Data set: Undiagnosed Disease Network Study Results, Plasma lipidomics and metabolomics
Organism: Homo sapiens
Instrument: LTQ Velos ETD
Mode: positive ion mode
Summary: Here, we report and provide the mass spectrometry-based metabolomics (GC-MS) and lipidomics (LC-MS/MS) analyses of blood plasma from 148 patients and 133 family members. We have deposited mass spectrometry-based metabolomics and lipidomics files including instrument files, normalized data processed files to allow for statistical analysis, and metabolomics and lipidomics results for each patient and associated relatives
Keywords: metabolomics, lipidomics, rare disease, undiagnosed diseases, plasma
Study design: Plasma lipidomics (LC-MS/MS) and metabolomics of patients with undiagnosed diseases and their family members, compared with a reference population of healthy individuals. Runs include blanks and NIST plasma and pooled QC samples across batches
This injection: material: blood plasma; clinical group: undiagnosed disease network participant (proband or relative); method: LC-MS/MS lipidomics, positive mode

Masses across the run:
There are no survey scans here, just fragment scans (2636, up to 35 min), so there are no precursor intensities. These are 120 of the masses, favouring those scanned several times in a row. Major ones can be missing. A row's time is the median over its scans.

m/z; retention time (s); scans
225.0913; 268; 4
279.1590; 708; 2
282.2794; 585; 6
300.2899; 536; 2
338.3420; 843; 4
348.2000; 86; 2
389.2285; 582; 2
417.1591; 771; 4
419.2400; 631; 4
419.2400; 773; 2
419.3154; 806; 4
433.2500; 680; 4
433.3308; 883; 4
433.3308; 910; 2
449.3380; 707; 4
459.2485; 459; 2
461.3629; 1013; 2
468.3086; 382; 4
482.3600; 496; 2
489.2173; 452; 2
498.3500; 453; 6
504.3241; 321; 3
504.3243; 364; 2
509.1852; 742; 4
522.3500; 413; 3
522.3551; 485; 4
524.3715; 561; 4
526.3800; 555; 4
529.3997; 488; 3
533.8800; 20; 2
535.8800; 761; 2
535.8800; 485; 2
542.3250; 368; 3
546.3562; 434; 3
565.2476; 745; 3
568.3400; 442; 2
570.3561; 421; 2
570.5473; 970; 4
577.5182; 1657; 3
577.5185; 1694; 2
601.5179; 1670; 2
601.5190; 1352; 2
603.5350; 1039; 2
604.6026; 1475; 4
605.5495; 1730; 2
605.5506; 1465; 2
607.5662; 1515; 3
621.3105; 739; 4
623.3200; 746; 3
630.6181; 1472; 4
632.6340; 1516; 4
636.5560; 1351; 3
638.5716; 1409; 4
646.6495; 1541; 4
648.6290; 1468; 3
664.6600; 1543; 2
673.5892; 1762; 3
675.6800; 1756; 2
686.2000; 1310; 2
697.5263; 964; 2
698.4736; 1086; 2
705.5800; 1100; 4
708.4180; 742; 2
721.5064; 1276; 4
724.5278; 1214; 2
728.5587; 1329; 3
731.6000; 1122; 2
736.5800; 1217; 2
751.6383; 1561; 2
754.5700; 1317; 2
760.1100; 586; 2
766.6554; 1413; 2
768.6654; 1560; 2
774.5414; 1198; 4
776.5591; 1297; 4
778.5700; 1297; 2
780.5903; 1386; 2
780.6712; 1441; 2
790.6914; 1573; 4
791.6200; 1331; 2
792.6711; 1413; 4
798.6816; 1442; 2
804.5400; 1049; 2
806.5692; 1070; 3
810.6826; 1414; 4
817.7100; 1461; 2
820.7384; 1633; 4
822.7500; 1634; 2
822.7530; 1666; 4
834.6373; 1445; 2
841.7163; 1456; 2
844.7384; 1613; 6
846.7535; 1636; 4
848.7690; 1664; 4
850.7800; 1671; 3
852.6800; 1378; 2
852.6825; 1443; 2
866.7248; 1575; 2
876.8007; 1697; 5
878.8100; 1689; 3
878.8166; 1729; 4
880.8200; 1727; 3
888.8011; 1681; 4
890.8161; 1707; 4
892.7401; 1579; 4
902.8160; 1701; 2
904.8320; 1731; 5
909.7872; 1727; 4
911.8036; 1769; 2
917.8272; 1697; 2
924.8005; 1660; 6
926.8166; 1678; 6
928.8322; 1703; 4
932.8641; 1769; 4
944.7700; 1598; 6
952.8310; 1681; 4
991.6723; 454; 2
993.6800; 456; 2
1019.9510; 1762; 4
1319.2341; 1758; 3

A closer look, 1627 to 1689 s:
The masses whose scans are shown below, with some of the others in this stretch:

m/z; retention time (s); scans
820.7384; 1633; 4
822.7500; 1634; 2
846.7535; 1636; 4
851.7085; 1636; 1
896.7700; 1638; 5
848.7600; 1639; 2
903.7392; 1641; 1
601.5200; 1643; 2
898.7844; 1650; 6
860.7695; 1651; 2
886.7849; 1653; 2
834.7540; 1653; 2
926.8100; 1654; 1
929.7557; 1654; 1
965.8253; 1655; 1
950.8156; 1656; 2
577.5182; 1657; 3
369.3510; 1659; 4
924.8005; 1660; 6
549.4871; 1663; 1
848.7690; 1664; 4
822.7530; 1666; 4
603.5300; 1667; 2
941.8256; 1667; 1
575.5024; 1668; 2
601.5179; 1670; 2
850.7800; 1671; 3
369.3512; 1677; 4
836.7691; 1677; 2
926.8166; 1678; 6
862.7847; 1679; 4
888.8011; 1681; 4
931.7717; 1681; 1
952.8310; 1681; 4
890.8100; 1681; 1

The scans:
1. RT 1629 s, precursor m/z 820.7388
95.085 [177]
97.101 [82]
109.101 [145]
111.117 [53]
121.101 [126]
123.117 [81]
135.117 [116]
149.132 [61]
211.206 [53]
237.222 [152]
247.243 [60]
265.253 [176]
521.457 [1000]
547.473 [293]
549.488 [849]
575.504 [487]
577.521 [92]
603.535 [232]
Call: Lipid: TG 48:2 (C51H94O6, [M+NH4]+).
Peak assignments:
  603.535 C39H71O4+
  577.521 C37H69O4+
  575.504 C37H67O4+
  549.488 C35H65O4+
  547.473 C35H63O4+
  521.457 C33H61O4+
  265.253 C18H33O+
  247.243 C18H31+
  237.222 C16H29O+
  211.206 C14H27O+
  149.132 C11H17+
  135.117 C10H15+
  123.117 C9H15+
  121.101 C9H13+
  111.117 C8H15+
  109.101 C8H13+
  97.101 C7H13+
  95.085 C7H11+

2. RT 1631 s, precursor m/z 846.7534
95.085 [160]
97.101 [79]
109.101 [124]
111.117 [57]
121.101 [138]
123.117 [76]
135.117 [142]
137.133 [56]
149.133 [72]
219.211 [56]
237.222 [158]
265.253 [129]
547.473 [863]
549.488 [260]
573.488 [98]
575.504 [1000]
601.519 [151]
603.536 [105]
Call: triacylglycerol; TG 50:3; C53H96O6; [M+NH4]+.
Peak assignments:
  603.536 C39H71O4+
  601.519 C39H69O4+
  575.504 C37H67O4+
  573.488 C37H65O4+
  549.488 C35H65O4+
  547.473 C35H63O4+
  265.253 C18H33O+
  237.222 C16H29O+
  219.211 C16H27+
  149.133 C11H17+
  137.133 C10H17+
  135.117 C10H15+
  123.117 C9H15+
  121.101 C9H13+
  111.117 C8H15+
  109.101 C8H13+
  97.101 C7H13+
  95.085 C7H11+

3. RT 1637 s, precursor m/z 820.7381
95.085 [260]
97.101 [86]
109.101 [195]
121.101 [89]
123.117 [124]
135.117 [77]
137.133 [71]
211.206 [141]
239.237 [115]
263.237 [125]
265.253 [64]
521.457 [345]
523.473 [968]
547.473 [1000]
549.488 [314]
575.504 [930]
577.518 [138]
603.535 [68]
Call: triacylglycerol; TG 48:2; C51H94O6; [M+NH4]+.
Peak assignments:
  603.535 C39H71O4+
  577.518 C37H69O4+
  575.504 C37H67O4+
  549.488 C35H65O4+
  547.473 C35H63O4+
  523.473 C33H63O4+
  521.457 C33H61O4+
  265.253 C18H33O+
  263.237 C18H31O+
  239.237 C16H31O+
  211.206 C14H27O+
  137.133 C10H17+
  135.117 C10H15+
  123.117 C9H15+
  121.101 C9H13+
  109.101 C8H13+
  97.101 C7H13+
  95.085 C7H11+

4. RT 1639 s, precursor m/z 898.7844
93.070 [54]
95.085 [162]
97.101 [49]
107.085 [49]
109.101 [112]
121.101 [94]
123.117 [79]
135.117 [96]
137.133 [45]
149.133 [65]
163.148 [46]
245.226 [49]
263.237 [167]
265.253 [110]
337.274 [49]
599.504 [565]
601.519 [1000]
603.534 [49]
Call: Level 3: TG 54:5 | C57H100O6 | [M+NH4]+. Sum composition; the individual chains are not resolved.
Peak assignments:
  603.534 C39H71O4+
  601.519 C39H69O4+
  599.504 C39H67O4+
  337.274 C21H37O3+
  265.253 C18H33O+
  263.237 C18H31O+
  245.226 C18H29+
  163.148 C12H19+
  149.133 C11H17+
  137.133 C10H17+
  135.117 C10H15+
  123.117 C9H15+
  121.101 C9H13+
  109.101 C8H13+
  107.085 C8H11+
  97.101 C7H13+
  95.085 C7H11+
  93.070 C7H9+

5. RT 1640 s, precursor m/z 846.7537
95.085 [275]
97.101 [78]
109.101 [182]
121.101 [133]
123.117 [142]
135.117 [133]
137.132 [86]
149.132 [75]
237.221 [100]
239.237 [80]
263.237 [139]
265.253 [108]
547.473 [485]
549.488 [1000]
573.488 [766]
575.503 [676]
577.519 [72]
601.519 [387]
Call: Lipid: TG 50:3 (C53H96O6, [M+NH4]+).
Peak assignments:
  601.519 C39H69O4+
  577.519 C37H69O4+
  575.503 C37H67O4+
  573.488 C37H65O4+
  549.488 C35H65O4+
  547.473 C35H63O4+
  265.253 C18H33O+
  263.237 C18H31O+
  239.237 C16H31O+
  237.221 C16H29O+
  149.132 C11H17+
  137.132 C10H17+
  135.117 C10H15+
  123.117 C9H15+
  121.101 C9H13+
  109.101 C8H13+
  97.101 C7H13+
  95.085 C7H11+

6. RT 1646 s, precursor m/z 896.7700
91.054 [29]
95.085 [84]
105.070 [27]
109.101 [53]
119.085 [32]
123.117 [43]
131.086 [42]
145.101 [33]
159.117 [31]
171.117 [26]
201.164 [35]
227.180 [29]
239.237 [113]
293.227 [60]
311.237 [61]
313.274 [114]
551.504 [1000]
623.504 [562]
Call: Level 3: TG 54:6 | C57H98O6 | [M+NH4]+.
Peak assignments:
  623.504 C41H67O4+
  551.504 C35H67O4+
  313.274 C19H37O3+
  311.237 C22H31O+
  293.227 C22H29+
  239.237 C16H31O+
  131.086 C10H11+
  123.117 C9H15+
  109.101 C8H13+
  95.085 C7H11+

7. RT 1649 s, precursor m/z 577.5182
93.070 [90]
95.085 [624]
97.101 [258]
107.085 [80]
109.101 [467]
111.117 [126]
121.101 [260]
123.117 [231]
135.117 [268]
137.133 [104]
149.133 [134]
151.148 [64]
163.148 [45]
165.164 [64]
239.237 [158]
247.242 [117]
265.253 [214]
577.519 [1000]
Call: Composition C37H69O4+; not identified further.
Peak assignments:
  577.519 C37H69O4+ precursor
  265.253 C18H33O+
  247.242 C18H31+
  239.237 C16H31O+
  165.164 C12H21+
  163.148 C12H19+
  151.148 C11H19+
  149.133 C11H17+
  137.133 C10H17+
  135.117 C10H15+
  123.117 C9H15+
  121.101 C9H13+
  111.117 C8H15+
  109.101 C8H13+
  107.085 C8H11+
  97.101 C7H13+
  95.085 C7H11+
  93.070 C7H9+

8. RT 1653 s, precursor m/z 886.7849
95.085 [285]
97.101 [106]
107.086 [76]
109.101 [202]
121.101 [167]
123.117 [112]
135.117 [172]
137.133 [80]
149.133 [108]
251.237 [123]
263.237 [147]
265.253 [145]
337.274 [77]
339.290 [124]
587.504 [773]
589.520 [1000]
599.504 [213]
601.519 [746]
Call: Level 3: TG 53:4 | C56H100O6 | [M+NH4]+.
Peak assignments:
  601.519 C39H69O4+
  599.504 C39H67O4+
  589.520 C38H69O4+
  587.504 C38H67O4+
  339.290 C21H39O3+
  337.274 C21H37O3+
  265.253 C18H33O+
  263.237 C18H31O+
  251.237 C17H31O+
  149.133 C11H17+
  137.133 C10H17+
  135.117 C10H15+
  123.117 C9H15+
  121.101 C9H13+
  109.101 C8H13+
  107.086 C8H11+
  97.101 C7H13+
  95.085 C7H11+

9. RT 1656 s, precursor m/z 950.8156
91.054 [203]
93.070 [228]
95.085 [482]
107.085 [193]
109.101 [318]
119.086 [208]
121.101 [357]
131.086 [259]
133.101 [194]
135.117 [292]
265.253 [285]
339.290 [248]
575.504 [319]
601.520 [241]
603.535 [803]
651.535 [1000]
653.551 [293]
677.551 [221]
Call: triacylglycerol; TG 58:7; C61H104O6; [M+NH4]+.
Peak assignments:
  677.551 C45H73O4+
  653.551 C43H73O4+
  651.535 C43H71O4+
  603.535 C39H71O4+
  601.520 C39H69O4+
  575.504 C37H67O4+
  339.290 C21H39O3+
  265.253 C18H33O+
  135.117 C10H15+
  133.101 C10H13+
  131.086 C10H11+
  121.101 C9H13+
  119.086 C9H11+
  109.101 C8H13+
  107.085 C8H11+
  95.085 C7H11+
  93.070 C7H9+
  91.054 C7H7+

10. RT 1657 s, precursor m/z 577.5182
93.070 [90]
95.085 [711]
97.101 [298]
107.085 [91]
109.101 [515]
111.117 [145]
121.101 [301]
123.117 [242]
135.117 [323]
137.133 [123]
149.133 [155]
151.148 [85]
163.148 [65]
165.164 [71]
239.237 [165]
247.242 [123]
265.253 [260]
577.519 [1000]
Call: Composition C37H69O4+; not identified further.
Peak assignments:
  577.519 C37H69O4+ precursor
  265.253 C18H33O+
  247.242 C18H31+
  239.237 C16H31O+
  165.164 C12H21+
  163.148 C12H19+
  151.148 C11H19+
  149.133 C11H17+
  137.133 C10H17+
  135.117 C10H15+
  123.117 C9H15+
  121.101 C9H13+
  111.117 C8H15+
  109.101 C8H13+
  107.085 C8H11+
  97.101 C7H13+
  95.085 C7H11+
  93.070 C7H9+

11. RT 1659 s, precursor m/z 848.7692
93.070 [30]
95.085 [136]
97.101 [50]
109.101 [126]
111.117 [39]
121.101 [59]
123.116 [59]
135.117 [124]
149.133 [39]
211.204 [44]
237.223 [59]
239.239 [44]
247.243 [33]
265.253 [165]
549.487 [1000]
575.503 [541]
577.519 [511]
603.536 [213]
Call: [M+NH4]+ of TG 50:2, C53H98O6 (rule-based lipid annotation).
Peak assignments:
  603.536 C39H71O4+
  577.519 C37H69O4+
  575.503 C37H67O4+
  549.487 C35H65O4+
  265.253 C18H33O+
  135.117 C10H15+
  123.116 C9H15+
  121.101 C9H13+
  109.101 C8H13+
  97.101 C7H13+
  95.085 C7H11+

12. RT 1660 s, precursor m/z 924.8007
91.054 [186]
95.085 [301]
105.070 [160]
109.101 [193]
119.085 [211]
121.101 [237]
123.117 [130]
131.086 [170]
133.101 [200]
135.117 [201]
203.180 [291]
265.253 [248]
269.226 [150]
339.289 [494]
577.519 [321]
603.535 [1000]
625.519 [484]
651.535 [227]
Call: Lipid: TG 56:6 (C59H102O6, [M+NH4]+).
Peak assignments:
  651.535 C43H71O4+
  625.519 C41H69O4+
  603.535 C39H71O4+
  577.519 C37H69O4+
  339.289 C21H39O3+
  269.226 C20H29+
  265.253 C18H33O+
  203.180 C15H23+
  135.117 C10H15+
  133.101 C10H13+
  131.086 C10H11+
  123.117 C9H15+
  121.101 C9H13+
  119.085 C9H11+
  109.101 C8H13+
  105.070 C8H9+
  95.085 C7H11+
  91.054 C7H7+

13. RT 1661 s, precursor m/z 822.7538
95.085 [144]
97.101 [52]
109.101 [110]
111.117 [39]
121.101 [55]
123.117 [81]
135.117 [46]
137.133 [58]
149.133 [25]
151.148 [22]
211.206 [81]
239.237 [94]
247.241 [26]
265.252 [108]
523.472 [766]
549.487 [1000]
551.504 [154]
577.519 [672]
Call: [M+NH4]+ of TG 48:1, C51H96O6 (rule-based lipid annotation).
Peak assignments:
  577.519 C37H69O4+
  551.504 C35H67O4+
  549.487 C35H65O4+
  523.472 C33H63O4+
  265.252 C18H33O+
  239.237 C16H31O+
  211.206 C14H27O+
  137.133 C10H17+
  135.117 C10H15+
  123.117 C9H15+
  121.101 C9H13+
  109.101 C8H13+
  97.101 C7H13+
  95.085 C7H11+

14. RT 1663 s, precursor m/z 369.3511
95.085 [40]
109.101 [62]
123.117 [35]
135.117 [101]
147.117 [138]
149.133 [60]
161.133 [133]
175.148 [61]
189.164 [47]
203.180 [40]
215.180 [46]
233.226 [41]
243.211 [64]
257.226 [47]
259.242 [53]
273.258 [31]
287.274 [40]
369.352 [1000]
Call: Composition C27H45+; not identified further. Class: Steroids and steroid derivatives.
Peak assignments:
  369.352 C27H45+ precursor
  287.274 C21H35+ (C6H10 lost)
  273.258 C20H33+ (C7H12 lost)
  259.242 C19H31+
  257.226 C19H29+
  243.211 C18H27+
  233.226 C17H29+
  215.180 C16H23+
  203.180 C15H23+
  189.164 C14H21+
  175.148 C13H19+
  161.133 C12H17+
  149.133 C11H17+
  147.117 C11H15+
  135.117 C10H15+
  123.117 C9H15+
  109.101 C8H13+
  95.085 C7H11+

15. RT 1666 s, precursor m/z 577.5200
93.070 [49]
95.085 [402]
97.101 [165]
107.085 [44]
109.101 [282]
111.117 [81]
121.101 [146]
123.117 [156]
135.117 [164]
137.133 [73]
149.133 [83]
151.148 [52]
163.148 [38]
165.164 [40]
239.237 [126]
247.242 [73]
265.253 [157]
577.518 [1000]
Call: Composition C37H69O4+; not identified further.
Peak assignments:
  577.518 C37H69O4+ precursor
  265.253 C18H33O+
  247.242 C18H31+
  239.237 C16H31O+
  165.164 C12H21+
  163.148 C12H19+
  151.148 C11H19+
  149.133 C11H17+
  137.133 C10H17+
  135.117 C10H15+
  123.117 C9H15+
  121.101 C9H13+
  111.117 C8H15+
  109.101 C8H13+
  107.085 C8H11+
  97.101 C7H13+
  95.085 C7H11+
  93.070 C7H9+

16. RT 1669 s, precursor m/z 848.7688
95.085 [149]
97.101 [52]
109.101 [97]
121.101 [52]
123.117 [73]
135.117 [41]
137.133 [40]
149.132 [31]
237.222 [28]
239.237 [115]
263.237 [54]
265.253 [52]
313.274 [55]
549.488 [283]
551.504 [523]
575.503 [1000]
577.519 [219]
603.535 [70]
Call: triacylglycerol; TG 50:2; C53H98O6; [M+NH4]+.
Peak assignments:
  603.535 C39H71O4+
  577.519 C37H69O4+
  575.503 C37H67O4+
  551.504 C35H67O4+
  549.488 C35H65O4+
  313.274 C19H37O3+
  265.253 C18H33O+
  263.237 C18H31O+
  239.237 C16H31O+
  137.133 C10H17+
  135.117 C10H15+
  123.117 C9H15+
  121.101 C9H13+
  109.101 C8H13+
  97.101 C7H13+
  95.085 C7H11+

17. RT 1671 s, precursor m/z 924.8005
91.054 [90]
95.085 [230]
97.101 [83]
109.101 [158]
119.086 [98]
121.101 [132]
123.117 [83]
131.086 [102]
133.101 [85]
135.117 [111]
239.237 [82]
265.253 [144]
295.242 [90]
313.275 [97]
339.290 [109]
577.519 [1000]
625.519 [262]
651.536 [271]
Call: triacylglycerol; TG 56:6; C59H102O6; [M+NH4]+.
Peak assignments:
  651.536 C43H71O4+
  625.519 C41H69O4+
  577.519 C37H69O4+
  339.290 C21H39O3+
  313.275 C19H37O3+
  295.242 C22H31+
  265.253 C18H33O+
  239.237 C16H31O+
  135.117 C10H15+
  133.101 C10H13+
  131.086 C10H11+
  123.117 C9H15+
  121.101 C9H13+
  119.086 C9H11+
  109.101 C8H13+
  97.101 C7H13+
  95.085 C7H11+
  91.054 C7H7+

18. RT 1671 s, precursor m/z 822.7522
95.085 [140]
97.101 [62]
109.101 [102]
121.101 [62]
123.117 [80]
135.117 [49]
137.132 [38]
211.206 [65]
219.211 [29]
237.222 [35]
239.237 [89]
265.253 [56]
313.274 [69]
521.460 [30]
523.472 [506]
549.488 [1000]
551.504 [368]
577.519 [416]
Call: [M+NH4]+ of TG 48:1, C51H96O6 (rule-based lipid annotation).
Peak assignments:
  577.519 C37H69O4+
  551.504 C35H67O4+
  549.488 C35H65O4+
  523.472 C33H63O4+
  313.274 C19H37O3+
  265.253 C18H33O+
  239.237 C16H31O+
  211.206 C14H27O+
  135.117 C10H15+
  123.117 C9H15+
  121.101 C9H13+
  109.101 C8H13+
  97.101 C7H13+
  95.085 C7H11+

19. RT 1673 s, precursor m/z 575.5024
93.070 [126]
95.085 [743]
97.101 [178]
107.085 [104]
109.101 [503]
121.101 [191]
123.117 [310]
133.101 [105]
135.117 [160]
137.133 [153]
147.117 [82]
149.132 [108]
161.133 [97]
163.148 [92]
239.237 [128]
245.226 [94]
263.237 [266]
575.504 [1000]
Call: Composition C37H67O4+; not identified further.
Peak assignments:
  575.504 C37H67O4+ precursor
  263.237 C18H31O+
  245.226 C18H29+
  239.237 C16H31O+
  163.148 C12H19+
  161.133 C12H17+
  149.132 C11H17+
  147.117 C11H15+
  137.133 C10H17+
  135.117 C10H15+
  133.101 C10H13+
  123.117 C9H15+
  121.101 C9H13+
  109.101 C8H13+
  107.085 C8H11+
  97.101 C7H13+
  95.085 C7H11+
  93.070 C7H9+

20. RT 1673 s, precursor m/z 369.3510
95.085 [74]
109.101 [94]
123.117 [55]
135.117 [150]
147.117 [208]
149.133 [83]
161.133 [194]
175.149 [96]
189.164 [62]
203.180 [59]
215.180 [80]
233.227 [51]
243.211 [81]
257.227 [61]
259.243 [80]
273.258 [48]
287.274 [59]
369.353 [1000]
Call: Composition C27H45+; not identified further.
Peak assignments:
  369.353 C27H45+ precursor
  287.274 C21H35+ (C6H10 lost)
  273.258 C20H33+ (C7H12 lost)
  259.243 C19H31+
  257.227 C19H29+
  243.211 C18H27+
  233.227 C17H29+
  215.180 C16H23+
  203.180 C15H23+
  189.164 C14H21+
  175.149 C13H19+
  161.133 C12H17+
  149.133 C11H17+
  147.117 C11H15+
  135.117 C10H15+
  123.117 C9H15+
  109.101 C8H13+
  95.085 C7H11+

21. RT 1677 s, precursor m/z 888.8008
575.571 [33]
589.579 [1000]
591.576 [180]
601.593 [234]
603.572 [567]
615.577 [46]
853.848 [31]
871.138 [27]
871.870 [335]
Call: Composition C56H106NO6+; not identified further.
Peak assignments:
  603.572 C40H75O3+
  601.593 C41H77O2+

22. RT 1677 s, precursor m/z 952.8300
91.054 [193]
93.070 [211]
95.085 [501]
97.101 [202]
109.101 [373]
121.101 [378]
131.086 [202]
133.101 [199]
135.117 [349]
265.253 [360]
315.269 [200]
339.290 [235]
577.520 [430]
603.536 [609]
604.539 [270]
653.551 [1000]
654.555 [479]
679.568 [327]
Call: triacylglycerol; TG 58:6; C61H106O6; [M+NH4]+.
Peak assignments:
  679.568 C45H75O4+
  653.551 C43H73O4+
  603.536 C39H71O4+
  577.520 C37H69O4+
  339.290 C21H39O3+
  315.269 C22H35O+
  265.253 C18H33O+
  135.117 C10H15+
  133.101 C10H13+
  131.086 C10H11+
  121.101 C9H13+
  109.101 C8H13+
  97.101 C7H13+
  95.085 C7H11+
  93.070 C7H9+
  91.054 C7H7+

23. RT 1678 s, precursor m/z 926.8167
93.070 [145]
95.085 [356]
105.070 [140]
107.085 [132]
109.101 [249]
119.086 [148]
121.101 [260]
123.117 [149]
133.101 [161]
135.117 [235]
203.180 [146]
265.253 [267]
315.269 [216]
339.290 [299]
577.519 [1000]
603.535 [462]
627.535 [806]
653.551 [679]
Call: Level 3: TG 56:5 | C59H104O6 | [M+NH4]+.
Peak assignments:
  653.551 C43H73O4+
  627.535 C41H71O4+
  603.535 C39H71O4+
  577.519 C37H69O4+
  339.290 C21H39O3+
  315.269 C22H35O+
  265.253 C18H33O+
  203.180 C15H23+
  135.117 C10H15+
  133.101 C10H13+
  123.117 C9H15+
  121.101 C9H13+
  119.086 C9H11+
  109.101 C8H13+
  107.085 C8H11+
  105.070 C8H9+
  95.085 C7H11+
  93.070 C7H9+

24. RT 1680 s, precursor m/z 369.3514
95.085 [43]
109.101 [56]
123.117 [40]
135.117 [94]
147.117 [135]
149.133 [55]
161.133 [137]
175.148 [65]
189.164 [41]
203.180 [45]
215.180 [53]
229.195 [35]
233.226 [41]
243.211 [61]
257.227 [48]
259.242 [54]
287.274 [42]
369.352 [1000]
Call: Composition C27H45+; not identified further. Class: Steroids and steroid derivatives.
Peak assignments:
  369.352 C27H45+ precursor
  287.274 C21H35+ (C6H10 lost)
  259.242 C19H31+
  257.227 C19H29+
  243.211 C18H27+
  233.226 C17H29+
  229.195 C17H25+
  215.180 C16H23+
  203.180 C15H23+
  189.164 C14H21+
  175.148 C13H19+
  161.133 C12H17+
  149.133 C11H17+
  147.117 C11H15+
  135.117 C10H15+
  123.117 C9H15+
  109.101 C8H13+
  95.085 C7H11+

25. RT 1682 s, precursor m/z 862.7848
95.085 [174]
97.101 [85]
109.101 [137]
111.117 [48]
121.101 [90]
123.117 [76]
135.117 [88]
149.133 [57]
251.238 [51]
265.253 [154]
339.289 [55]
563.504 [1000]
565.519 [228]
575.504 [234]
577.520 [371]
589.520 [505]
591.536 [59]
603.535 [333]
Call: Level 3: TG 51:2 | C54H100O6 | [M+NH4]+.
Peak assignments:
  603.535 C39H71O4+
  591.536 C38H71O4+
  589.520 C38H69O4+
  577.520 C37H69O4+
  575.504 C37H67O4+
  565.519 C36H69O4+
  563.504 C36H67O4+
  339.289 C21H39O3+
  265.253 C18H33O+
  251.238 C17H31O+
  149.133 C11H17+
  135.117 C10H15+
  123.117 C9H15+
  121.101 C9H13+
  111.117 C8H15+
  109.101 C8H13+
  97.101 C7H13+
  95.085 C7H11+

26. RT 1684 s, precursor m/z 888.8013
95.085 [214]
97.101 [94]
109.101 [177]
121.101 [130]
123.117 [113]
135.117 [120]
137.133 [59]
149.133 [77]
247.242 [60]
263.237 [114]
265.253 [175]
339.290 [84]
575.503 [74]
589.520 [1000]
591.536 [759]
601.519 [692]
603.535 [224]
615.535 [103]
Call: Level 3: TG 53:3 | C56H102O6 | [M+NH4]+. Sum composition; the individual chains are not resolved.
Peak assignments:
  615.535 C40H71O4+
  603.535 C39H71O4+
  601.519 C39H69O4+
  591.536 C38H71O4+
  589.520 C38H69O4+
  575.503 C37H67O4+
  339.290 C21H39O3+
  265.253 C18H33O+
  263.237 C18H31O+
  247.242 C18H31+
  149.133 C11H17+
  137.133 C10H17+
  135.117 C10H15+
  123.117 C9H15+
  121.101 C9H13+
  109.101 C8H13+
  97.101 C7H13+
  95.085 C7H11+

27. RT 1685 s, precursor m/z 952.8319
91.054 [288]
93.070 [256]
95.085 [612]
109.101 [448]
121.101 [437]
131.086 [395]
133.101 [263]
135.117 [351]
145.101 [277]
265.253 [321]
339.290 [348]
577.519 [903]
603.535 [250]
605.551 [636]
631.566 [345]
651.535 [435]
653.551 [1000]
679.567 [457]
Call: Lipid: TG 58:6 (C61H106O6, [M+NH4]+).
Peak assignments:
  679.567 C45H75O4+
  653.551 C43H73O4+
  651.535 C43H71O4+
  631.566 C41H75O4+
  605.551 C39H73O4+
  603.535 C39H71O4+
  577.519 C37H69O4+
  339.290 C21H39O3+
  265.253 C18H33O+
  145.101 C11H13+
  135.117 C10H15+
  133.101 C10H13+
  131.086 C10H11+
  121.101 C9H13+
  109.101 C8H13+
  95.085 C7H11+
  93.070 C7H9+
  91.054 C7H7+

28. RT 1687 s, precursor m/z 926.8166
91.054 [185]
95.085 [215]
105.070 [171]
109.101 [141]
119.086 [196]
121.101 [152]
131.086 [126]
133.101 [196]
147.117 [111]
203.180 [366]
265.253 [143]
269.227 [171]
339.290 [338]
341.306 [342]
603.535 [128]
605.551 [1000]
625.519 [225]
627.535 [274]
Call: [M+NH4]+ of TG 56:5, C59H104O6 (rule-based lipid annotation).
Peak assignments:
  627.535 C41H71O4+
  625.519 C41H69O4+
  605.551 C39H73O4+
  603.535 C39H71O4+
  341.306 C21H41O3+
  339.290 C21H39O3+
  269.227 C20H29+
  265.253 C18H33O+
  203.180 C15H23+
  147.117 C11H15+
  133.101 C10H13+
  131.086 C10H11+
  121.101 C9H13+
  119.086 C9H11+
  109.101 C8H13+
  105.070 C8H9+
  95.085 C7H11+
  91.054 C7H7+

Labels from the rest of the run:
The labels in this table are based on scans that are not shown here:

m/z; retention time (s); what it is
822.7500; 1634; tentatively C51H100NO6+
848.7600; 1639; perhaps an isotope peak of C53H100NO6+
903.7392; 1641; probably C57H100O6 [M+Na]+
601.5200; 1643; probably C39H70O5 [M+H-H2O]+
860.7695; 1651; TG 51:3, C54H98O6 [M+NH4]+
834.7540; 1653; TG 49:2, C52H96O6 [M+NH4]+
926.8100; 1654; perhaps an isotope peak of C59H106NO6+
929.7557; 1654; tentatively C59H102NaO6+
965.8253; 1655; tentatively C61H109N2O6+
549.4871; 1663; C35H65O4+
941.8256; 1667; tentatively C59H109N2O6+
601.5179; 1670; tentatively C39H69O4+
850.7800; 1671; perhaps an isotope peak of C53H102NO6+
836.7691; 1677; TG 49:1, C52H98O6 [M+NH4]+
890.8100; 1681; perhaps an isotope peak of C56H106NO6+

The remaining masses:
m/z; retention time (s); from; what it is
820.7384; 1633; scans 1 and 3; TG 48:2, C51H94O6 [M+NH4]+
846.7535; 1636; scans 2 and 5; TG 50:3, C53H96O6 [M+NH4]+
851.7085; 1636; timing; probably [M+Na]+ of the molecule that gives 846.7535 (TG 50:3)
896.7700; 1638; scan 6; TG 54:6, C57H98O6 [M+NH4]+
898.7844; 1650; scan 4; TG 54:5, C57H100O6 [M+NH4]+
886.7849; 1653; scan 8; TG 53:4, C56H100O6 [M+NH4]+
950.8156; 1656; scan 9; TG 58:7, C61H104O6 [M+NH4]+
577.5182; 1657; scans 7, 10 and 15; C37H69O4+
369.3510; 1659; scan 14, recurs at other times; C27H45+ (perhaps background, or a peak's tail)
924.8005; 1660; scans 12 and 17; TG 56:6, C59H102O6 [M+NH4]+
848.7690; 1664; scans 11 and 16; TG 50:2, C53H98O6 [M+NH4]+
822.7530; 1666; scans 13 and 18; TG 48:1, C51H96O6 [M+NH4]+
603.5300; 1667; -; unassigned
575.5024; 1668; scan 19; C37H67O4+
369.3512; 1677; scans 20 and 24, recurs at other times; C27H45+ (perhaps background, or a peak's tail)
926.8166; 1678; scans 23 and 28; TG 56:5, C59H104O6 [M+NH4]+
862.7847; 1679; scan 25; TG 51:2, C54H100O6 [M+NH4]+
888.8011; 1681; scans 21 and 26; TG 53:3, C56H102O6 [M+NH4]+
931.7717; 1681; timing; probably [M+Na]+ of the molecule that gives 926.8166 (TG 56:5)
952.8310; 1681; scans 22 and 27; TG 58:6, C61H106O6 [M+NH4]+

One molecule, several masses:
- At 1636 s, 2 masses probably come from one molecule, TG 50:3 (C53H96O6): 846.7535 [M+NH4]+ and 851.7085 [M+Na]+.
- At 1678 s, 2 masses probably come from one molecule, TG 56:5 (C59H104O6): 926.8166 [M+NH4]+ and 931.7717 [M+Na]+.